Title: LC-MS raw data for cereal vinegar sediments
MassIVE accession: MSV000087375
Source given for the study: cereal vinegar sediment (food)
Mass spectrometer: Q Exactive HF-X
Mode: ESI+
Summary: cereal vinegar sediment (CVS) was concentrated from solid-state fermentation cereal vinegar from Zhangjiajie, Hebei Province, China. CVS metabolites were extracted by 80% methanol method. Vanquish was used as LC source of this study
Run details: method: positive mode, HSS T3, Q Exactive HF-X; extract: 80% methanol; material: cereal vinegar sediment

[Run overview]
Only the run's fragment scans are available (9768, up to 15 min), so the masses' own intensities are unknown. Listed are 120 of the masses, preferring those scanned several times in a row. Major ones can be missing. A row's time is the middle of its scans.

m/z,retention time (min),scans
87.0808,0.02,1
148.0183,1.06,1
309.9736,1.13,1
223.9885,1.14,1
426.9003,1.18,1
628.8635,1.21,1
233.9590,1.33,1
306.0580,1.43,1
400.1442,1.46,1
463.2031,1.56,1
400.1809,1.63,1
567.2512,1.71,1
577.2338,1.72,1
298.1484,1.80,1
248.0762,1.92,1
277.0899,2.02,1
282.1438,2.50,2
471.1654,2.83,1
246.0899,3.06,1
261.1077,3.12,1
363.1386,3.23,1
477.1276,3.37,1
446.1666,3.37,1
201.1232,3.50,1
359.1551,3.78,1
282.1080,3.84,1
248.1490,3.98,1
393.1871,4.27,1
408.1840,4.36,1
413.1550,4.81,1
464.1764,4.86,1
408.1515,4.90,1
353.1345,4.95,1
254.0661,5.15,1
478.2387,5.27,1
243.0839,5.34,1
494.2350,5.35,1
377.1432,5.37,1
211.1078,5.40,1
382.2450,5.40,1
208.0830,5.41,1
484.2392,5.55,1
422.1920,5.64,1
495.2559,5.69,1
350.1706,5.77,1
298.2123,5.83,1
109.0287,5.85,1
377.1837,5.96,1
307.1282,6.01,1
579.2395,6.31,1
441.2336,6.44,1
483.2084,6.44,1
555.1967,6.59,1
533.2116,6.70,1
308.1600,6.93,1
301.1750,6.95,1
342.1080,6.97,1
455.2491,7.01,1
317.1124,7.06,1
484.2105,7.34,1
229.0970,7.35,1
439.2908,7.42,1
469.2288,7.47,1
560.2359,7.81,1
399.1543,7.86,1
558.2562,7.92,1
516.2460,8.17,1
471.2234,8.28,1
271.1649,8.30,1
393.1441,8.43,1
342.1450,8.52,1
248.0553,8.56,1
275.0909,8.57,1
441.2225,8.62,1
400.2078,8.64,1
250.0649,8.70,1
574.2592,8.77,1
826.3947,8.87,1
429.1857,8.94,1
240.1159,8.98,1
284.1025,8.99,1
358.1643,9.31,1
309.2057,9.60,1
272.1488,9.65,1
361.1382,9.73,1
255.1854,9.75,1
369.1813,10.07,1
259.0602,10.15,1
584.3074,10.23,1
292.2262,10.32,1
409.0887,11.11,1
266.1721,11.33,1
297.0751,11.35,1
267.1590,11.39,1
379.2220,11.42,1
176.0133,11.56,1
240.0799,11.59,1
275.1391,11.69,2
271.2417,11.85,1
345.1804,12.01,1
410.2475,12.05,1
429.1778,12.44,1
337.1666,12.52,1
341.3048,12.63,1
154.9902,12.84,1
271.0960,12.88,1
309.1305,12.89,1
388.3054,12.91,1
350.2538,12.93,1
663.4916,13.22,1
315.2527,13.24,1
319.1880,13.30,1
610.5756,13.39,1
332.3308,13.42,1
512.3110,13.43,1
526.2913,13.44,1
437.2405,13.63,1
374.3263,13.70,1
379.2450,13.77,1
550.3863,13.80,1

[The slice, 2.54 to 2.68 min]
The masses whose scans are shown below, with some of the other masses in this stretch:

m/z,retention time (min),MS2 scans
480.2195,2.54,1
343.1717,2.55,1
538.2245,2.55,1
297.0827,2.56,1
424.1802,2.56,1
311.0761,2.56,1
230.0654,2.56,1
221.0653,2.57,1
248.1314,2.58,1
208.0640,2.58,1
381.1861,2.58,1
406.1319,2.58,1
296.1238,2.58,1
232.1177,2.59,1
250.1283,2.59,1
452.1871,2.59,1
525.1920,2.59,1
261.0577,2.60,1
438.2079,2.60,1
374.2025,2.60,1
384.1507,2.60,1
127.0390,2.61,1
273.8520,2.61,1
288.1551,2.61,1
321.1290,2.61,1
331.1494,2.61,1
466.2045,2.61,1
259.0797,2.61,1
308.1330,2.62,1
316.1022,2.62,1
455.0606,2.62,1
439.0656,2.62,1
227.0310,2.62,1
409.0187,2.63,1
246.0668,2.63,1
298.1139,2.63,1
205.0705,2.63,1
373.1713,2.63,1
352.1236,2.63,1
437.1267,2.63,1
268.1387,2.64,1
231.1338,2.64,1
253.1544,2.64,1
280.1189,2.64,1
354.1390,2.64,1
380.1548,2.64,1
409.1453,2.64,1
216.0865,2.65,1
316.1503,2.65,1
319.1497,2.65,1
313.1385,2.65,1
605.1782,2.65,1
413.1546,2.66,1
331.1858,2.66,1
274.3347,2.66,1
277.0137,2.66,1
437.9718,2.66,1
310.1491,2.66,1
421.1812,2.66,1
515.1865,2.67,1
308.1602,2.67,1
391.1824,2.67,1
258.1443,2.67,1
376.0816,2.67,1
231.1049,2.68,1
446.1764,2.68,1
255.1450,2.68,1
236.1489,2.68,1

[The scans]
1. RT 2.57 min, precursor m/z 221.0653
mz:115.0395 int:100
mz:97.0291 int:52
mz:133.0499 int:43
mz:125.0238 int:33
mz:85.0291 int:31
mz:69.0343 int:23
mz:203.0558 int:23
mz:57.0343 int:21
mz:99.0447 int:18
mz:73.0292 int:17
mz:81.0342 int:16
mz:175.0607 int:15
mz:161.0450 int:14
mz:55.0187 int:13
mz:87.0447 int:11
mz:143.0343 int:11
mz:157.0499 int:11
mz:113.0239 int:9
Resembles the [M+H]+ spectrum of Glucono-1,5-lactone (O=C1OC(CO)C(O)C(O)C1O, m/z 179.0550); the precursor differs by +C2H2O. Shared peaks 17, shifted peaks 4. So [M+H]+ of C8H12O7. The scaffold is a hypothesis.
Peaks: 55.0187 = C3H3O+; 57.0343 = C3H5O+; 69.0343 = C4H5O+; 73.0292 = C3H5O2+; 81.0342 = C5H5O+; 85.0291 = C4H5O2+; 87.0447 = C4H7O2+; 97.0291 = C5H5O2+; 99.0447 = C5H7O2+; 113.0239 = C5H5O3+; 115.0395 = C5H7O3+; 125.0238 = C6H5O3+; 133.0499 = C5H9O4+ (C3H4O3 lost); 143.0343 = C6H7O4+ (C2H6O3 lost); 157.0499 = C7H9O4+ (CH2O2 + H2O lost); 175.0607 = C7H11O5+ (CH2O2 lost)

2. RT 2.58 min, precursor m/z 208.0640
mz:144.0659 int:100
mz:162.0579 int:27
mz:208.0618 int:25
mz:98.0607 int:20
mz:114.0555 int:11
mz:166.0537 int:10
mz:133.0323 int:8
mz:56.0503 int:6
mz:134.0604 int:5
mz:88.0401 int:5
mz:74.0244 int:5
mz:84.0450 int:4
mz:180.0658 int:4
The ion is C7H14NO4S+. Estimated probability 1.00. Class: Carboxylic acids and derivatives.
Peaks: 56.0503 = C3H6N+; 74.0244 = C2H4NO2+; 84.0450 = C4H6NO+; 88.0401 = C3H6NO2+; 98.0607 = C5H8NO+; 114.0555 = C5H8NO2+ (C2H6O2S lost); 133.0323 = C5H9O2S+ (C2H5NO2 lost); 144.0659 = C6H10NO3+ (CH4OS lost); 166.0537 = C5H12NO3S+ (C2H2O lost)

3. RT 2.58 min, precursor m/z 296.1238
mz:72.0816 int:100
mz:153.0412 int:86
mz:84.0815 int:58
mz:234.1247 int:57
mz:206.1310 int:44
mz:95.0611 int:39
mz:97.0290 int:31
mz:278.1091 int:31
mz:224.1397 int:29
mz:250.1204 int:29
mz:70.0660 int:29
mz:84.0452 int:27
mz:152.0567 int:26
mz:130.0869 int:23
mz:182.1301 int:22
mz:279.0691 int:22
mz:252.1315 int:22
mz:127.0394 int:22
Losses from the precursor: CH2O2 to 250.1204. By mass alone: 130.0869 C6H12NO2+, 127.0394 C6H7O3+, 97.0290 C5H5O2+, 95.0611 C5H7N2+, 84.0815 C5H10N+, 84.0452 C4H6NO+, 72.0816 C4H10N+.

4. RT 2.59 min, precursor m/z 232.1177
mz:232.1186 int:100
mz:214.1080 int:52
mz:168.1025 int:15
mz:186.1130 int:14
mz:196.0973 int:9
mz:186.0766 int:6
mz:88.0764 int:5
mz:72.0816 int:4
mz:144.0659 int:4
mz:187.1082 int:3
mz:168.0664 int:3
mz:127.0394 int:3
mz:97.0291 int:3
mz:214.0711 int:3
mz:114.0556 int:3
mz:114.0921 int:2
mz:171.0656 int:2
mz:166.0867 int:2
The ion is C10H18NO5+. Estimated probability 1.00.
Peaks: 72.0816 = C4H10N+; 88.0764 = C4H10NO+; 97.0291 = C5H5O2+; 114.0556 = C5H8NO2+; 127.0394 = C6H7O3+; 144.0659 = C6H10NO3+ (C4H8O2 lost); 168.0664 = C8H10NO3+; 168.1025 = C9H14NO2+ (CH2O2 + H2O lost); 186.0766 = C8H12NO4+ (C2H6O lost); 186.1130 = C9H16NO3+ (CH2O2 lost); 196.0973 = C10H14NO3+ (2 H2O lost); 214.1080 = C10H16NO4+ (H2O lost); 232.1186 = C10H18NO5+ (precursor)

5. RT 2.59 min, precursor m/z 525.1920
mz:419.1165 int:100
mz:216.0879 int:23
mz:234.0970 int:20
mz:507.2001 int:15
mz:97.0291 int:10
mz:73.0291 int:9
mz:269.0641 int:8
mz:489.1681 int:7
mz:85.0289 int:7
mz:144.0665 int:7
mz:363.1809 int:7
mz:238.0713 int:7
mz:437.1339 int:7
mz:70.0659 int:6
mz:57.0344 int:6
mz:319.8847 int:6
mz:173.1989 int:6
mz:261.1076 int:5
By mass alone: 144.0665 C6H10NO3+, 97.0291 C5H5O2+, 85.0289 C4H5O2+, 73.0291 C3H5O2+, 70.0659 C4H8N+.

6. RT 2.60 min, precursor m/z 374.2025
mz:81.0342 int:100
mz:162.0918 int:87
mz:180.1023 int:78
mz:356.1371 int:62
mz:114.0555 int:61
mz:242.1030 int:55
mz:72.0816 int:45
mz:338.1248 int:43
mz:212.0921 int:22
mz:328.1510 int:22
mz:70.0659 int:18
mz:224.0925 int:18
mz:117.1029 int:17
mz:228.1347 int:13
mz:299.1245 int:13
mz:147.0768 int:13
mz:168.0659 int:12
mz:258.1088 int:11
By mass alone: 168.0659 C8H10NO3+, 147.0768 C5H11N2O3+, 117.1029 C5H13N2O+, 114.0555 C5H8NO2+, 81.0342 C5H5O+, 72.0816 C4H10N+, 70.0659 C4H8N+.

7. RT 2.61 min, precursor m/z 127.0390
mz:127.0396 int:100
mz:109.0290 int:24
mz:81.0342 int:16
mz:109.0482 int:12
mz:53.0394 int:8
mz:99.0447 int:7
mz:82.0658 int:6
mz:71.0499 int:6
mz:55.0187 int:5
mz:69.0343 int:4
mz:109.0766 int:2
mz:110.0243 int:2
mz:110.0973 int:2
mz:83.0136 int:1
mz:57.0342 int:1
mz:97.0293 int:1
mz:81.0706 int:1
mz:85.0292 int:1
The ion is C6H7O3+. Estimated probability 1.00.
Peaks: 53.0394 = C4H5+ (C2H2O3 lost); 55.0187 = C3H3O+ (C3H4O2 lost); 57.0342 = C3H5O+ (C3H2O2 lost); 69.0343 = C4H5O+ (C2H2O2 lost); 71.0499 = C4H7O+ (C2O2 lost); 81.0342 = C5H5O+ (CH2O2 lost); 83.0136 = C4H3O2+ (C2H4O lost); 85.0292 = C4H5O2+ (C2H2O lost); 97.0293 = C5H5O2+ (CH2O lost); 99.0447 = C5H7O2+ (CO lost); 109.0290 = C6H5O2+ (H2O lost); 127.0396 = C6H7O3+ (precursor)

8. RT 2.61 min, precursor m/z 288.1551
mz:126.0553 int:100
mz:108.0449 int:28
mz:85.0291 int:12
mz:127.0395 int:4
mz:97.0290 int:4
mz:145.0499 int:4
Ion C12H22N3O5+, likely [M+H]+ of C12H21N3O5; structure open. Estimated probability 0.84.
Peaks: 85.0291 = C4H5O2+; 97.0290 = C5H5O2+; 108.0449 = C6H6NO+; 126.0553 = C6H8NO2+; 127.0395 = C6H7O3+

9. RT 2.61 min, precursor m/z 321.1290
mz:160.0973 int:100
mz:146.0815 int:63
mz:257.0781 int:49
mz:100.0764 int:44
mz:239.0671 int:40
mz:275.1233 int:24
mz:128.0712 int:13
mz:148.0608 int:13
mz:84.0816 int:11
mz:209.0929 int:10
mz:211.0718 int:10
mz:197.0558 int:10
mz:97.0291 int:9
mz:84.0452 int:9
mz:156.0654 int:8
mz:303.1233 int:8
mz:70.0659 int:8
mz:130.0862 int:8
Ion C12H21N2O8+, likely [M+H]+ of C12H20N2O8; structure open. Estimated probability 0.93.
Peaks: 70.0659 = C4H8N+; 84.0452 = C4H6NO+; 84.0816 = C5H10N+; 97.0291 = C5H5O2+; 100.0764 = C5H10NO+; 128.0712 = C6H10NO2+; 130.0862 = C6H12NO2+; 146.0815 = C6H12NO3+; 148.0608 = C5H10NO4+; 156.0654 = C7H10NO3+; 160.0973 = C7H14NO3+; 209.0929 = C10H13N2O3+; 211.0718 = C9H11N2O4+; 239.0671 = C10H11N2O5+; 257.0781 = C10H13N2O6+

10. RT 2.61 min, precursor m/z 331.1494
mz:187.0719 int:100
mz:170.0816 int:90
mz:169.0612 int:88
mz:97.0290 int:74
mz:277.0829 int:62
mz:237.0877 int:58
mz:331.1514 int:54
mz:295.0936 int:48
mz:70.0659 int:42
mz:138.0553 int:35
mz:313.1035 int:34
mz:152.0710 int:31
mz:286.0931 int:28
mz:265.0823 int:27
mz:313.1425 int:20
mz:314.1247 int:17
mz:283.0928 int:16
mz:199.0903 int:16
Tentative composition C14H23N2O7+. Estimated probability 0.52.
Peaks: 70.0659 = C4H8N+; 97.0290 = C5H5O2+; 138.0553 = C7H8NO2+; 152.0710 = C8H10NO2+; 169.0612 = C7H9N2O3+; 170.0816 = C8H12NO3+; 187.0719 = C7H11N2O4+; 237.0877 = C11H13N2O4+; 265.0823 = C12H13N2O5+; 283.0928 = C12H15N2O6+; 286.0931 = C12H16NO7+ (C2H7N lost); 314.1247 = C14H20NO7+ (NH3 lost); 331.1514 = C14H23N2O7+ (precursor)

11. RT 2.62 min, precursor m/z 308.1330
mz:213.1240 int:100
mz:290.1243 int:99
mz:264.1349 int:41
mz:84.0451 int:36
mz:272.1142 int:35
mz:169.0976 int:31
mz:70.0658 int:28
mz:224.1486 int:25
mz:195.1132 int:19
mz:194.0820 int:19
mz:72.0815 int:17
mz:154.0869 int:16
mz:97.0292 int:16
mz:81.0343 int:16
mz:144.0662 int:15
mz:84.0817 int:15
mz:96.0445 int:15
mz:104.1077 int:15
Ion C12H22NO8+, likely [M+H]+ of C12H21NO8; structure open. Estimated probability 0.91.
Peaks: 70.0658 = C4H8N+; 72.0815 = C4H10N+; 81.0343 = C5H5O+; 84.0451 = C4H6NO+; 84.0817 = C5H10N+; 96.0445 = C5H6NO+; 97.0292 = C5H5O2+; 104.1077 = C5H14NO+; 144.0662 = C6H10NO3+; 154.0869 = C8H12NO2+; 194.0820 = C10H12NO3+; 272.1142 = C12H18NO6+ (2 H2O lost); 290.1243 = C12H20NO7+ (H2O lost)

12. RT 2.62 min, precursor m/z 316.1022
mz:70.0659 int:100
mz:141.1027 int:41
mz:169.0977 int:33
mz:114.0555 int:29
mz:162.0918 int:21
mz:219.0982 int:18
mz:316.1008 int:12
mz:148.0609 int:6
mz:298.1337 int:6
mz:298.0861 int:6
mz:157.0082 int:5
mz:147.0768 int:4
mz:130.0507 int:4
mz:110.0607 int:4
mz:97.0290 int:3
Tentative composition C13H18NO8+. Estimated probability 0.53.
Peaks: 70.0659 = C4H8N+; 114.0555 = C5H8NO2+; 130.0507 = C5H8NO3+; 148.0609 = C5H10NO4+; 162.0918 = C10H12NO+; 316.1008 = C13H18NO8+ (precursor)

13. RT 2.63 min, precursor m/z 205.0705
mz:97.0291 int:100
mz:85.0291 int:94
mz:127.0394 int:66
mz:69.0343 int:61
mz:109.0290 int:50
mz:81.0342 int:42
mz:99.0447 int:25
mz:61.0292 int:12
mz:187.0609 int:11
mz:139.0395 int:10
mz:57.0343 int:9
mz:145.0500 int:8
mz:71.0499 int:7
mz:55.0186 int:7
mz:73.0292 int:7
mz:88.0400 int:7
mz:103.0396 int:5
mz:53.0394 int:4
Level 3: related to the [M+H]+ ion of 1,6-anhydro-b-glucose, OC1C2COC(O2)C(O)C1O, with +C2H2O (+42.0106 Da). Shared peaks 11, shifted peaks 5. That gives C8H12O6 ([M+H]+). The formula is firmer than the structure.
Peaks: 53.0394 = C4H5+; 55.0186 = C3H3O+; 57.0343 = C3H5O+; 61.0292 = C2H5O2+; 69.0343 = C4H5O+; 71.0499 = C4H7O+; 73.0292 = C3H5O2+; 81.0342 = C5H5O+; 85.0291 = C4H5O2+; 97.0291 = C5H5O2+; 99.0447 = C5H7O2+; 103.0396 = C4H7O3+; 109.0290 = C6H5O2+; 127.0394 = C6H7O3+ (C2H6O3 lost); 139.0395 = C7H7O3+; 145.0500 = C6H9O4+ (C2H4O2 lost)

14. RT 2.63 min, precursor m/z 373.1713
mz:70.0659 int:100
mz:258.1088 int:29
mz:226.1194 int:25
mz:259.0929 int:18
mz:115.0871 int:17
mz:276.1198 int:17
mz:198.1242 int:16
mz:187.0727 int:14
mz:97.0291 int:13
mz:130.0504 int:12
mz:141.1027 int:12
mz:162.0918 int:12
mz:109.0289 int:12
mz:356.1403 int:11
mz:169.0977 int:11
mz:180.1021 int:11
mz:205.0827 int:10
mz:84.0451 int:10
Ion C15H25N4O7+, likely [M+H]+ of C15H24N4O7; structure open. Estimated probability 0.98.
Peaks: 70.0659 = C4H8N+; 84.0451 = C4H6NO+; 97.0291 = C5H5O2+; 109.0289 = C6H5O2+; 115.0871 = C5H11N2O+; 130.0504 = C5H8NO3+; 141.1027 = C7H13N2O+; 162.0918 = C10H12NO+; 169.0977 = C8H13N2O2+; 180.1021 = C10H14NO2+; 187.0727 = C7H11N2O4+; 198.1242 = C9H16N3O2+; 205.0827 = C7H13N2O5+; 226.1194 = C10H16N3O3+; 258.1088 = C10H16N3O5+; 259.0929 = C10H15N2O6+; 276.1198 = C10H18N3O6+ (C5H7NO lost)

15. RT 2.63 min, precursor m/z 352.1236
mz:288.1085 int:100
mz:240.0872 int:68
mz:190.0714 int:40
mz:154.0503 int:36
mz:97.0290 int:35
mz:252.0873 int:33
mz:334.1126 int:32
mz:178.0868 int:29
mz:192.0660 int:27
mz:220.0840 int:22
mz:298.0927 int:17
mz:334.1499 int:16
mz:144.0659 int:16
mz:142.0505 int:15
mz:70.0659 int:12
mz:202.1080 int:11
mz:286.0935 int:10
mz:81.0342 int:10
The ion is C13H22NO10+. Estimated probability 1.00.
Peaks: 70.0659 = C4H8N+; 81.0342 = C5H5O+; 97.0290 = C5H5O2+; 142.0505 = C6H8NO3+; 144.0659 = C6H10NO3+; 154.0503 = C7H8NO3+; 178.0868 = C10H12NO2+; 190.0714 = C7H12NO5+; 192.0660 = C10H10NO3+; 202.1080 = C9H16NO4+; 240.0872 = C11H14NO5+; 252.0873 = C12H14NO5+; 286.0935 = C12H16NO7+; 288.1085 = C12H18NO7+ (CH2O2 + H2O lost); 298.0927 = C13H16NO7+ (3 H2O lost)

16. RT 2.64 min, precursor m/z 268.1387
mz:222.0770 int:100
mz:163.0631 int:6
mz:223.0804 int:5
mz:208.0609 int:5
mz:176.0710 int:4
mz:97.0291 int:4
Tentative composition C10H22NO7+. Another ion of the same compound would help confirm this. Much of the strong signal is not assigned to this ion.

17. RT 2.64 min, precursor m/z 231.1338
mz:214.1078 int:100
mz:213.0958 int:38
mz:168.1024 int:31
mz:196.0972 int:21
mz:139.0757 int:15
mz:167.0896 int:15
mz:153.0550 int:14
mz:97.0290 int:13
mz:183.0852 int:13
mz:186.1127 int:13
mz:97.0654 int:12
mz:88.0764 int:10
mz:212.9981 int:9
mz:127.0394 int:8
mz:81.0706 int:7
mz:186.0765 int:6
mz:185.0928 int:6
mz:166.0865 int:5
The ion is C10H19N2O4+. Estimated probability 1.00.
Peaks: 81.0706 = C6H9+; 88.0764 = C4H10NO+; 97.0290 = C5H5O2+; 97.0654 = C6H9O+; 127.0394 = C6H7O3+; 139.0757 = C8H11O2+ (C2H8N2O2 lost); 153.0550 = C8H9O3+; 166.0865 = C9H12NO2+; 168.1024 = C9H14NO2+ (CH5NO2 lost); 185.0928 = C8H13N2O3+ (C2H6O lost); 186.0765 = C8H12NO4+ (C2H7N lost); 186.1127 = C9H16NO3+ (CH3NO lost); 196.0972 = C10H14NO3+ (H2O + NH3 lost); 214.1078 = C10H16NO4+ (NH3 lost)

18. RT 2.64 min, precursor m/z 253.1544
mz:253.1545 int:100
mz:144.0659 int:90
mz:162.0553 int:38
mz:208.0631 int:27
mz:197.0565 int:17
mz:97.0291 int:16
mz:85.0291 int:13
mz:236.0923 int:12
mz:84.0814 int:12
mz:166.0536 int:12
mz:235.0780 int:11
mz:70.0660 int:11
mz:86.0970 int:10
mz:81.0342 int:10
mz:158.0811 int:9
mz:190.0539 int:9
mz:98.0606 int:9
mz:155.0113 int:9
By mass alone: 144.0659 C6H10NO3+, 98.0606 C5H8NO+, 97.0291 C5H5O2+, 86.0970 C5H12N+, 85.0291 C4H5O2+, 84.0814 C5H10N+, 81.0342 C5H5O+. Ranked ion formulas (unconfirmed): C13H21N2O3+ 0.27.

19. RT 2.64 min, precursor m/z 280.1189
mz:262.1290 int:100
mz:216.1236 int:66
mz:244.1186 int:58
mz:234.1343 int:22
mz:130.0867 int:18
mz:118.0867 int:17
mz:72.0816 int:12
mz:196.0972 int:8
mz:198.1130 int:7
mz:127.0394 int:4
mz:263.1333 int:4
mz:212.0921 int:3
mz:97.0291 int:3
By mass alone: 130.0867 C6H12NO2+, 118.0867 C5H12NO2+, 72.0816 C4H10N+.

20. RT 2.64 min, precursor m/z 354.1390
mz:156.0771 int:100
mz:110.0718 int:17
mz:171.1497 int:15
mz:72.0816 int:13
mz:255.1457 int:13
Tentative composition C13H24NO10+. Another ion of the same compound would help confirm this.

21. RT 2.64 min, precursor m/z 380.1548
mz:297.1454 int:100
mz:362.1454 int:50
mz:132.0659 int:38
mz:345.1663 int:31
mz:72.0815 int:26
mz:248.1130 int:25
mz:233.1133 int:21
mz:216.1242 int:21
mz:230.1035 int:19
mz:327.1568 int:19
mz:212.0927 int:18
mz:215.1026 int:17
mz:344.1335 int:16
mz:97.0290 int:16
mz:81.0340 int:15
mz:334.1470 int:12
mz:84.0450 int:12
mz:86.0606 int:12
Losses from the precursor: H2O to 362.1454, C5H8O4 to 248.1130. By mass alone: 132.0659 C5H10NO3+, 97.0290 C5H5O2+, 86.0606 C4H8NO+, 84.0450 C4H6NO+, 81.0340 C5H5O+, 72.0815 C4H10N+.

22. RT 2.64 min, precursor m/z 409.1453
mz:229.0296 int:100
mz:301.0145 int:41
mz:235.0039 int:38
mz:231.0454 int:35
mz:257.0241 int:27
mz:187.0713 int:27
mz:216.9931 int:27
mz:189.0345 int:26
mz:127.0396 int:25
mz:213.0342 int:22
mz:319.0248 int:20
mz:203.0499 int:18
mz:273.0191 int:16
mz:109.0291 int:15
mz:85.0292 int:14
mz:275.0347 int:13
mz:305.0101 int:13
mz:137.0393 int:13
By mass alone: 127.0396 C6H7O3+, 109.0291 C6H5O2+, 85.0292 C4H5O2+.

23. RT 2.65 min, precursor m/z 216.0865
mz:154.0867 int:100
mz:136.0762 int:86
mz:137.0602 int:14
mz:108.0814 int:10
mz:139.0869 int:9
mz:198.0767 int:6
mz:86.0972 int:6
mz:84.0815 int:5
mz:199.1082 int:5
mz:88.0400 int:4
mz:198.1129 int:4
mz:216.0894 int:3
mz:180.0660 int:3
The ion is C9H14NO5+. Estimated probability 1.00.
Peaks: 84.0815 = C5H10N+; 86.0972 = C5H12N+; 88.0400 = C3H6NO2+; 108.0814 = C7H10N+; 136.0762 = C8H10NO+ (CH4O4 lost); 137.0602 = C8H9O2+ (CH5NO3 lost); 154.0867 = C8H12NO2+ (CH2O3 lost); 198.0767 = C9H12NO4+ (H2O lost); 216.0894 = C9H14NO5+ (precursor)

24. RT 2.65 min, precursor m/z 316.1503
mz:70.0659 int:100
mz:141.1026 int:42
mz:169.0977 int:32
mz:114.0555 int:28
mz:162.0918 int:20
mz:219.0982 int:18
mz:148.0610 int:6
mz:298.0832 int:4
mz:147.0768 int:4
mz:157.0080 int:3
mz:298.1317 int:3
Tentatively Pro-Ala-Glu, CC(NC(=O)C1CCCN1)C(=O)NC(CCC(=O)O)C(=O)O or a related isomer (C13H21N3O6, [M+H]+). Estimated probability 0.51.
Peaks: 70.0659 = C4H8N+; 114.0555 = C5H8NO2+; 141.1026 = C7H13N2O+; 148.0610 = C5H10NO4+; 162.0918 = C10H12NO+; 169.0977 = C8H13N2O2+; 219.0982 = C8H15N2O5+ (C5H7NO lost)
Structure candidates for C13H21N3O6 [M+H]+, most likely first: Pro-Ala-Glu, CC(NC(=O)C1CCCN1)C(=O)NC(CCC(=O)O)C(=O)O 0.16; other 0.84

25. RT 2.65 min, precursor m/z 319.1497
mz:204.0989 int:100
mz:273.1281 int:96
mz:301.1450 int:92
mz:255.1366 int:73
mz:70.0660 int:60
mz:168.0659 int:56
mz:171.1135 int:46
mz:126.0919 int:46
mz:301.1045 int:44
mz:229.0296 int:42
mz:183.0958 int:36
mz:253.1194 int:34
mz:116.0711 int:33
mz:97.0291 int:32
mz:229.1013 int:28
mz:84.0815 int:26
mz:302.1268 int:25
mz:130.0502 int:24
Losses from the precursor: C8H13NO5 to 116.0711. By mass alone: 171.1135 C8H15N2O2+, 168.0659 C8H10NO3+, 130.0502 C5H8NO3+, 126.0919 C7H12NO+, 116.0711 C5H10NO2+, 97.0291 C5H5O2+, 84.0815 C5H10N+.

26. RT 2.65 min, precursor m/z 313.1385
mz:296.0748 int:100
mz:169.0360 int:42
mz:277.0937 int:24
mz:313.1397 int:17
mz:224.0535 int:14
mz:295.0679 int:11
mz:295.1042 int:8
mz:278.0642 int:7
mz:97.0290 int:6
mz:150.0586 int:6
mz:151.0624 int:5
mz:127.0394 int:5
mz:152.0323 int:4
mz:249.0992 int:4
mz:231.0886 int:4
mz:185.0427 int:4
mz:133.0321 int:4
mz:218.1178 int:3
Tentative composition C14H21N2O6+. Another ion of the same compound would help confirm this.

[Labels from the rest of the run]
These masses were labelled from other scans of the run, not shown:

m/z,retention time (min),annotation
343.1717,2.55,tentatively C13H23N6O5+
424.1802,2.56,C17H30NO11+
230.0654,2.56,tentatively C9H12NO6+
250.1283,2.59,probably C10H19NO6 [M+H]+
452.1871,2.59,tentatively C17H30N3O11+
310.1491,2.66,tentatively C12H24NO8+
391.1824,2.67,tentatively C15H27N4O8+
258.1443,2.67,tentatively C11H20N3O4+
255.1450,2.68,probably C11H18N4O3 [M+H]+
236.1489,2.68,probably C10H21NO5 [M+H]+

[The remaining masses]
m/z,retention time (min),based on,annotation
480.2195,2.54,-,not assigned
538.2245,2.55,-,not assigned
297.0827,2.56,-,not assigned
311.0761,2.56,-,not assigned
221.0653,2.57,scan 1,probably C8H12O7 [M+H]+
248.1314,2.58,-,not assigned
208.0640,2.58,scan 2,C7H14NO4S+
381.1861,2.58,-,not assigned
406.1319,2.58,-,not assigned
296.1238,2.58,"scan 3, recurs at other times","not assigned (perhaps background, or a peak's tail)"
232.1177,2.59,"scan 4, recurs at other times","C10H18NO5+ (perhaps background, or a peak's tail)"
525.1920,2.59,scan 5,not assigned
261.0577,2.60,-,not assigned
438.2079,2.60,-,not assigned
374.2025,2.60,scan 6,not assigned
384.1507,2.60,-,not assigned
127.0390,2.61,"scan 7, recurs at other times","C6H7O3+ (perhaps background, or a peak's tail)"
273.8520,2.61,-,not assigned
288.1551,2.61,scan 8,probably C12H21N3O5 [M+H]+
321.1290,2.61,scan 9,probably C12H20N2O8 [M+H]+
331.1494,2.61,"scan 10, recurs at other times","tentatively C14H23N2O7+ (perhaps background, or a peak's tail)"
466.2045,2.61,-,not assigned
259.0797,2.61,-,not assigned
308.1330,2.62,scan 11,probably C12H21NO8 [M+H]+
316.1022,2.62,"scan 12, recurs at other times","tentatively C13H18NO8+ (perhaps background, or a peak's tail)"
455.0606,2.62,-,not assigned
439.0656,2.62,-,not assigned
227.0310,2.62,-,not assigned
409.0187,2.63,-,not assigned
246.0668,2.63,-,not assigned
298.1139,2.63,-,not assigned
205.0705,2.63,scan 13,probably C8H12O6 [M+H]+
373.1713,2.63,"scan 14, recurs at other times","probably C15H24N4O7 [M+H]+ (perhaps background, or a peak's tail)"
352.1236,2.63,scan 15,C13H22NO10+
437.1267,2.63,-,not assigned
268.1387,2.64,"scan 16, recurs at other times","tentatively C10H22NO7+ (the spectrum may be mixed) (perhaps background, or a peak's tail)"
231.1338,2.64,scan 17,C10H19N2O4+
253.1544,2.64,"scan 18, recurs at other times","not assigned (perhaps background, or a peak's tail)"
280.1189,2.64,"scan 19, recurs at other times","not assigned (perhaps background, or a peak's tail)"
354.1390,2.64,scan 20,tentatively C13H24NO10+
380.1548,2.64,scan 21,not assigned
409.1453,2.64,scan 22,not assigned
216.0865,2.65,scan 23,C9H14NO5+
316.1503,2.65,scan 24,"tentatively Pro-Ala-Glu or an isomer, C13H21N3O6 [M+H]+"
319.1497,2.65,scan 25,not assigned
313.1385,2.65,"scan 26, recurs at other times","tentatively C14H21N2O6+ (perhaps background, or a peak's tail)"
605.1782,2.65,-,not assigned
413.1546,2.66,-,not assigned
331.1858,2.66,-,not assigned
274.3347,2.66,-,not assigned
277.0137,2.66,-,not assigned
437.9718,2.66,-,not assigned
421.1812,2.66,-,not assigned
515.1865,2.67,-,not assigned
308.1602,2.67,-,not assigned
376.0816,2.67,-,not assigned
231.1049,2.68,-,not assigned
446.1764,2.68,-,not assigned